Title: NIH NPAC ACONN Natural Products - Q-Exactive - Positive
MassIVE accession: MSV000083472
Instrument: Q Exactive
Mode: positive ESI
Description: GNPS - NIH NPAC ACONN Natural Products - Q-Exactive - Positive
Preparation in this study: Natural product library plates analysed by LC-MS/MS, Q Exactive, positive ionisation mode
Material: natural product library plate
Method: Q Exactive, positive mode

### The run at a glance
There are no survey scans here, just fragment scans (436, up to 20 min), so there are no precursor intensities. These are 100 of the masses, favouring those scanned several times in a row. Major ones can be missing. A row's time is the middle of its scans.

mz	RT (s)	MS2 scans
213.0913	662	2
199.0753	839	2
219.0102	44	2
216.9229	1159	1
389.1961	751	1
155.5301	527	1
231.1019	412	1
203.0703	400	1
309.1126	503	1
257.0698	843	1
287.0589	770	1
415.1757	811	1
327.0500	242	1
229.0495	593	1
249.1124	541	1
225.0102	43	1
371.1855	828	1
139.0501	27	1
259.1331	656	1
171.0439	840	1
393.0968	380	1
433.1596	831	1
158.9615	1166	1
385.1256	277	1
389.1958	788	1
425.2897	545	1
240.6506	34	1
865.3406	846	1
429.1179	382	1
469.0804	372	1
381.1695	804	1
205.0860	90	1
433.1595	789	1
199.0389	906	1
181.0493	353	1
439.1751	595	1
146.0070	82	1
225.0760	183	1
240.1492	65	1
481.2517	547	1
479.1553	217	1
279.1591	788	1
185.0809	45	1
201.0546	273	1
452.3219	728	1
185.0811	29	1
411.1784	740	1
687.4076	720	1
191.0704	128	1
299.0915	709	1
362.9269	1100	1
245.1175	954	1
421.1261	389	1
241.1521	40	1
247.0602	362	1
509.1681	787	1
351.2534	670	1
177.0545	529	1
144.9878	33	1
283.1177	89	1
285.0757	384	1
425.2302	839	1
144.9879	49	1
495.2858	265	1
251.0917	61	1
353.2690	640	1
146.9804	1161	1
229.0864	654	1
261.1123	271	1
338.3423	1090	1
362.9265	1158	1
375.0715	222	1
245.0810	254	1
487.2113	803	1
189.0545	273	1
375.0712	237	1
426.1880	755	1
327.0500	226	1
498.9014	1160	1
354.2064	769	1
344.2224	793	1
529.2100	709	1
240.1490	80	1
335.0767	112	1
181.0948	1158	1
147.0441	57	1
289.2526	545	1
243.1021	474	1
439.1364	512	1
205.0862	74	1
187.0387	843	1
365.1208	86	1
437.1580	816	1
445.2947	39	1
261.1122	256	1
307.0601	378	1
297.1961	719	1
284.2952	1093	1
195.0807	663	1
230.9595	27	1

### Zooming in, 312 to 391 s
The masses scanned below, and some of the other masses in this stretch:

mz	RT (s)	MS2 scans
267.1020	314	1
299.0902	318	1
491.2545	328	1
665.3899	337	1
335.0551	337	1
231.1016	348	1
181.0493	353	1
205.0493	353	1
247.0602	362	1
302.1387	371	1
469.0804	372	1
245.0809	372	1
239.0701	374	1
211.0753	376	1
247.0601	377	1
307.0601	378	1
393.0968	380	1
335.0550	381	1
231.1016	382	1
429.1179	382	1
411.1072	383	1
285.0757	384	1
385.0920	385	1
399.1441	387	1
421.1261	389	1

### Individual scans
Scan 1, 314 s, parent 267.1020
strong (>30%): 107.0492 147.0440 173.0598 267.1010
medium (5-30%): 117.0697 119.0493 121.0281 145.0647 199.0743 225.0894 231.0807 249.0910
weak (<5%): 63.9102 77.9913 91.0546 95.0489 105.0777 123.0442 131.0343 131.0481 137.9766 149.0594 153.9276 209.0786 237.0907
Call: Ion formula C17H15O3+; adduct and structure open. Estimated probability 1.00.
Assigned peaks: 91.0546: C7H7+; 95.0489: C6H7O+; 107.0492: C7H7O+; 117.0697: C9H9+; 119.0493: C8H7O+; 121.0281: C7H5O2+; 123.0442: C7H7O2+; 145.0647: C10H9O+; 147.0440: C9H7O2+; 149.0594: C9H9O2+; 173.0598: C11H9O2+; 231.0807: C17H11O+; 237.0907: C16H13O2+; 249.0910: C17H13O2+; 267.1010: precursor

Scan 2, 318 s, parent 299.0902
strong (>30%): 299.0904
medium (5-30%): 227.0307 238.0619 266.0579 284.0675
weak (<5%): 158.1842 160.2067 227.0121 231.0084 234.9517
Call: [M+H]+ of C17H14O5; best candidate, uncertain: 5-hydroxy-6,7-dimethoxyflavone, COc1cc2oc(-c3ccccc3)cc(=O)c2c(O)c1OC. Estimated probability 0.53.
Assigned peaks: 238.0619: C15H10O3+•; 266.0579: C16H10O4+•; 284.0675: C16H12O5+•; 299.0904: precursor
Chance of each structure for C17H14O5 [M+H]+: 5-hydroxy-6,7-dimethoxyflavone, COc1cc2oc(-c3ccccc3)cc(=O)c2c(O)c1OC: 53%; COc1cc2oc(-c3ccccc3)cc(=O)c2c(OC)c1O: 3%; none of these: 44%

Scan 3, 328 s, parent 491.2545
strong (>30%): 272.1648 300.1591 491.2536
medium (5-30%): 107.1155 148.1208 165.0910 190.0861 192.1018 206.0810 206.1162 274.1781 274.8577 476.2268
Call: Best ion formula, uncertain: C29H35N2O5+. Estimated probability 0.56.
Assigned peaks: 165.0910: C10H13O2+; 190.0861: C11H12NO2+; 192.1018: C11H14NO2+; 206.0810: C11H12NO3+; 272.1648: C17H22NO2+; 300.1591: C18H22NO3+; 491.2536: precursor

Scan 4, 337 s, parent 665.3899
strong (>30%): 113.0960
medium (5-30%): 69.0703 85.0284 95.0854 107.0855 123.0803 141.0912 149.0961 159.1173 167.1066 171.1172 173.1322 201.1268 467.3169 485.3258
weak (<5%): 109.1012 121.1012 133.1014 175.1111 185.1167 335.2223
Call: Ion formula C36H57O11+; adduct and structure open. Estimated probability 1.00. Likely class: Steroids and steroid derivatives.
Assigned peaks: 69.0703: C5H9+; 85.0284: C4H5O2+; 95.0854: C7H11+; 107.0855: C8H11+; 109.1012: C8H13+; 113.0960: C7H13O+; 121.1012: C9H13+; 123.0803: C8H11O+; 133.1014: C10H13+; 141.0912: C8H13O2+; 149.0961: C10H13O+; 159.1173: C12H15+; 167.1066: C10H15O2+; 171.1172: C13H15+; 173.1322: C13H17+; 175.1111: C12H15O+; 185.1167: C10H17O3+; 201.1268: C14H17O+; 335.2223: C20H31O4+; 467.3169: C30H43O4+; 485.3258: C30H45O5+

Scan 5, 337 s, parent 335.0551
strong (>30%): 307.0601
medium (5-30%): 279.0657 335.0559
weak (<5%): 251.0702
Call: Best ion formula, uncertain: C19H11O6+. Estimated probability 0.74.
Assigned peaks: 251.0702: C16H11O3+; 279.0657: C17H11O4+; 307.0601: C18H11O5+; 335.0559: precursor

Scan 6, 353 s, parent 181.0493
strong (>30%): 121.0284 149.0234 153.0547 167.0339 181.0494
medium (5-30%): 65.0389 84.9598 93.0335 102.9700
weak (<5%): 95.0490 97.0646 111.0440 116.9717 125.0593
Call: Ion formula C9H9O4+; adduct and structure open. Estimated probability 1.00.
Assigned peaks: 65.0389: C5H5+; 93.0335: C6H5O+; 95.0490: C6H7O+; 97.0646: C6H9O+; 111.0440: C6H7O2+; 121.0284: C7H5O2+; 125.0593: C7H9O2+; 149.0234: C8H5O3+; 153.0547: C8H9O3+; 167.0339: C8H7O4+; 181.0494: precursor

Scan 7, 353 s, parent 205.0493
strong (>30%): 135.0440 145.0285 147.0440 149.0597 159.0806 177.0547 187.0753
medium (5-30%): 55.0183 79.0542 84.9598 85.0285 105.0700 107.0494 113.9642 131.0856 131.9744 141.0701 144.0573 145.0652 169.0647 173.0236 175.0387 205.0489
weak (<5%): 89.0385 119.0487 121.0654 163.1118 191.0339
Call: Ion formula C11H9O4+; adduct and structure open. Estimated probability 0.99.
Assigned peaks: 55.0183: C3H3O+; 85.0285: C4H5O2+; 89.0385: C7H5+; 105.0700: C8H9+; 107.0494: C7H7O+; 119.0487: C8H7O+; 121.0654: C8H9O+; 135.0440: C8H7O2+; 145.0285: C9H5O2+; 147.0440: C9H7O2+; 149.0597: C9H9O2+; 175.0387: C10H7O3+; 177.0547: C10H9O3+; 191.0339: C10H7O4+; 205.0489: precursor

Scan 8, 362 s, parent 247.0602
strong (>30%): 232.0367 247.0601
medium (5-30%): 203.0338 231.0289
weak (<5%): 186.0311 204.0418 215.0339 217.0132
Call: Ion C13H11O5+, likely [M+H]+ of C13H10O5; structure open. Estimated probability 0.96.
Assigned peaks: 203.0338: C11H7O4+; 215.0339: C12H7O4+; 231.0289: C12H7O5+; 232.0367: C12H8O5+•; 247.0601: precursor
Chance of each structure for C13H10O5 [M+H]+: Khellol, COc1c2ccoc2cc2oc(CO)cc(=O)c12: 19%; 5,6-dimethoxyfuro[2,3-h]chromen-2-one, COc1c(OC)c2occc2c2oc(=O)ccc12: 7%; none of these: 74%

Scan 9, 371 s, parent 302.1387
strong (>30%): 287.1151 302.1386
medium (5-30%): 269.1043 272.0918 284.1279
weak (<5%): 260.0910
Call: Ion C17H20NO4+, likely [M+H]+ of C17H19NO4; structure open. Estimated probability 0.95.
Assigned peaks: 260.0910: C14H14NO4+; 269.1043: C16H15NO3+•; 272.0918: C15H14NO4+; 284.1279: C17H18NO3+; 287.1151: C16H17NO4+•; 302.1386: precursor
Chance of each structure for C17H19NO4 [M+H]+: 5,8,9-trimethoxy-2,2-dimethyl-2h-pyrano[2,3-b]quinoline, COc1ccc2c(OC)c3c(nc2c1OC)OC(C)(C)C=C3: 20%; oricin, COc1cc2c3c(c(=O)n(C)c2cc1OC)C=CC(C)(C)O3: 16%; Veprisine, COc1ccc2c3c(c(=O)n(C)c2c1OC)C=CC(C)(C)O3: 13%; C=C(C)C1Cc2c(n(C)c3c(OC)cc(OC)cc3c2=O)O1: 10%; C=C(C)C1Cc2c(nc3c(OC)c(OC)ccc3c2OC)O1: 8%; none of these: 33%

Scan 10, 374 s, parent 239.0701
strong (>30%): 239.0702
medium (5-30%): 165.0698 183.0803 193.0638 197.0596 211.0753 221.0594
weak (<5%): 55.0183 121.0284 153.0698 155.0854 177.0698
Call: Ion formula C15H11O3+; adduct and structure open. Estimated probability 1.00.
Assigned peaks: 55.0183: C3H3O+; 121.0284: C7H5O2+; 153.0698: C12H9+; 155.0854: C12H11+; 165.0698: C13H9+; 177.0698: C14H9+; 183.0803: C13H11O+; 197.0596: C13H9O2+; 211.0753: C14H11O2+; 221.0594: C15H9O2+; 239.0702: precursor

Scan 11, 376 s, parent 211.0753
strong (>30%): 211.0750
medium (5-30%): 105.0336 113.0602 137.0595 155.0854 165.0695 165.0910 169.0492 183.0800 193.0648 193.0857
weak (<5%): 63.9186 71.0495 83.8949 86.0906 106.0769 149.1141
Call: Ion formula C14H11O2+; adduct and structure open. Estimated probability 0.96.
Assigned peaks: 105.0336: C7H5O+; 155.0854: C12H11+; 165.0695: C13H9+; 183.0800: C13H11O+; 193.0648: C14H9O+; 211.0750: precursor

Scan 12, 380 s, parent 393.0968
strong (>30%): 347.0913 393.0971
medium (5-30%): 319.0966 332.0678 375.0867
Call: Ion formula C22H17O7+; adduct and structure open. Estimated probability 0.96.
Assigned peaks: 319.0966: C20H15O4+; 347.0913: C21H15O5+; 375.0867: C22H15O6+; 393.0971: precursor

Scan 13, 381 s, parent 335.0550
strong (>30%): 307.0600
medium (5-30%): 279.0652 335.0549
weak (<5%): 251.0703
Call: Best ion formula, uncertain: C19H11O6+. Estimated probability 0.74.
Assigned peaks: 251.0703: C16H11O3+; 279.0652: C17H11O4+; 307.0600: C18H11O5+; 335.0549: precursor

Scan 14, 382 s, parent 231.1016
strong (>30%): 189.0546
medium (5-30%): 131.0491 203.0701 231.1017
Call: Ion formula C14H15O3+; adduct and structure open. Estimated probability 1.00. Likely class: Coumarins and derivatives.
Assigned peaks: 131.0491: C9H7O+; 189.0546: C11H9O3+; 203.0701: C12H11O3+; 231.1017: precursor

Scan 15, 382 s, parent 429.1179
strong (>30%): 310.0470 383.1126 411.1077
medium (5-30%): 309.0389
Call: Ion formula C22H21O9+; adduct and structure open. Estimated probability 0.94.
Assigned peaks: 309.0389: C17H9O6+; 310.0470: C17H10O6+•; 383.1126: C21H19O7+; 411.1077: C22H19O8+

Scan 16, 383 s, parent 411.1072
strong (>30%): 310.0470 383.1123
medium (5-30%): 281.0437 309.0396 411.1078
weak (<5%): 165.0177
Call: Best ion formula, uncertain: C22H19O8+. This ion alone may not settle the call. Estimated probability 0.88.
Assigned peaks: 165.0177: C8H5O4+; 281.0437: C16H9O5+; 309.0396: C17H9O6+; 310.0470: C17H10O6+•; 383.1123: C21H19O7+; 411.1078: precursor

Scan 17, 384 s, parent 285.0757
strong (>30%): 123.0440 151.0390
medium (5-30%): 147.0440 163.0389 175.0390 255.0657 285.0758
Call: [M+H]+, C16H12O5, Oc1ccc2c(c1)OCC1c3cc4c(cc3OC21)OCO4, inermin [level 2].
Assigned peaks: 123.0440: C7H7O2+; 147.0440: C9H7O2+; 151.0390: C8H7O3+; 163.0389: C9H7O3+; 175.0390: C10H7O3+; 255.0657: C15H11O4+; 285.0758: precursor

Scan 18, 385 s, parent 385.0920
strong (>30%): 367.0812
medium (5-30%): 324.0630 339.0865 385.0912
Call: Ion formula C20H17O8+; adduct and structure open. Estimated probability 0.96.
Assigned peaks: 324.0630: C18H12O6+•; 339.0865: C19H15O6+; 367.0812: C20H15O7+; 385.0912: precursor
Chance of each structure for C20H16O8 [M+H]+: COc1cc(-c2oc3c(OC)cc(C=CC(=O)O)cc3c2C(=O)O)ccc1O: 18%; none of these: 82%

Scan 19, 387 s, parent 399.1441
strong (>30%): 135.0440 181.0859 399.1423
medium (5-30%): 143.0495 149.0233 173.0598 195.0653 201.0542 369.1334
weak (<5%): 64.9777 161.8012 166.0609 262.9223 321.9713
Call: Ion formula C22H23O7+; adduct and structure open. Estimated probability 0.99.
Assigned peaks: 135.0440: C8H7O2+; 143.0495: C10H7O+; 149.0233: C8H5O3+; 173.0598: C11H9O2+; 181.0859: C10H13O3+; 195.0653: C10H11O4+; 201.0542: C12H9O3+; 369.1334: C21H21O6+; 399.1423: precursor
Chance of each structure: C=C1C(=O)OCC1C(c1ccc2c(c1)OCO2)c1cc(OC)c(OC)c(OC)c1 as [M+H]+: 6%; COc1cc(C(=O)C2COC(c3ccc4c(c3)OCO4)C2CO)cc(OC)c1OC as [M+H-H2O]+: 4%; none of these: 90%

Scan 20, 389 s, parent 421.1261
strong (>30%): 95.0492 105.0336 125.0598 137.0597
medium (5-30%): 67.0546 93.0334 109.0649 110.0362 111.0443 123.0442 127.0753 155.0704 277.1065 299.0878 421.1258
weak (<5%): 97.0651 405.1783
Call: Ion C22H22NaO7+, likely [M+Na]+ of C22H22O7; structure open. Estimated probability 0.77.
Assigned peaks: 67.0546: C5H7+; 93.0334: C6H5O+; 95.0492: C6H7O+; 97.0651: C6H9O+; 105.0336: C7H5O+; 109.0649: C7H9O+; 110.0362: C6H6O2+•; 111.0443: C6H7O2+; 123.0442: C7H7O2+; 125.0598: C7H9O2+; 127.0753: C7H11O2+; 137.0597: C8H9O2+; 155.0704: C8H11O3+; 277.1065: C15H17O5+; 421.1258: precursor
Chance of each structure for C22H22O7 [M+Na]+: COC1C=C(COC(=O)c2ccccc2)C(O)C(OC(=O)c2ccccc2)C1O: 31%; COC1C(OC(=O)c2ccccc2)C=CC(O)C1(O)COC(=O)c1ccccc1: 5%; none of these: 64%

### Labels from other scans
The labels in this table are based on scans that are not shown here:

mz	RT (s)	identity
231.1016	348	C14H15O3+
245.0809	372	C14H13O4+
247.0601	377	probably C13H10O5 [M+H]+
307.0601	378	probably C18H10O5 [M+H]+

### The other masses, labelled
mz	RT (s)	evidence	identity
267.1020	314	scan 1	C17H15O3+
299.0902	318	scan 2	tentatively 5-hydroxy-6,7-dimethoxyflavone, C17H14O5 [M+H]+
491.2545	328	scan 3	tentatively C29H35N2O5+
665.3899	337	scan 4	C36H57O11+
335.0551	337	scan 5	tentatively C19H11O6+
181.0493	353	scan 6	C9H9O4+
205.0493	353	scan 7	C11H9O4+
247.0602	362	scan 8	probably C13H10O5 [M+H]+
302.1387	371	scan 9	probably C17H19NO4 [M+H]+
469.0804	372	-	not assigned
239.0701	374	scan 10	C15H11O3+
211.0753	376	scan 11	C14H11O2+
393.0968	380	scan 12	C22H17O7+
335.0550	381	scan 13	tentatively C19H11O6+
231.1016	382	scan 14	C14H15O3+
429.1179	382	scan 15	C22H21O9+
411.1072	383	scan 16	tentatively C22H19O8+
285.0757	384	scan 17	putatively inermin, C16H12O5 [M+H]+
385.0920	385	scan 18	C20H17O8+
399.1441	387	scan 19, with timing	probably [M+H]+ of the molecule that gives 421.1261 (C22H22O7)
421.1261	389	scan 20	probably C22H22O7 [M+Na]+

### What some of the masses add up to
- At 389 s, 2 masses probably come from one molecule, C22H22O7: 421.1261 [M+Na]+ and 399.1441 [M+H]+.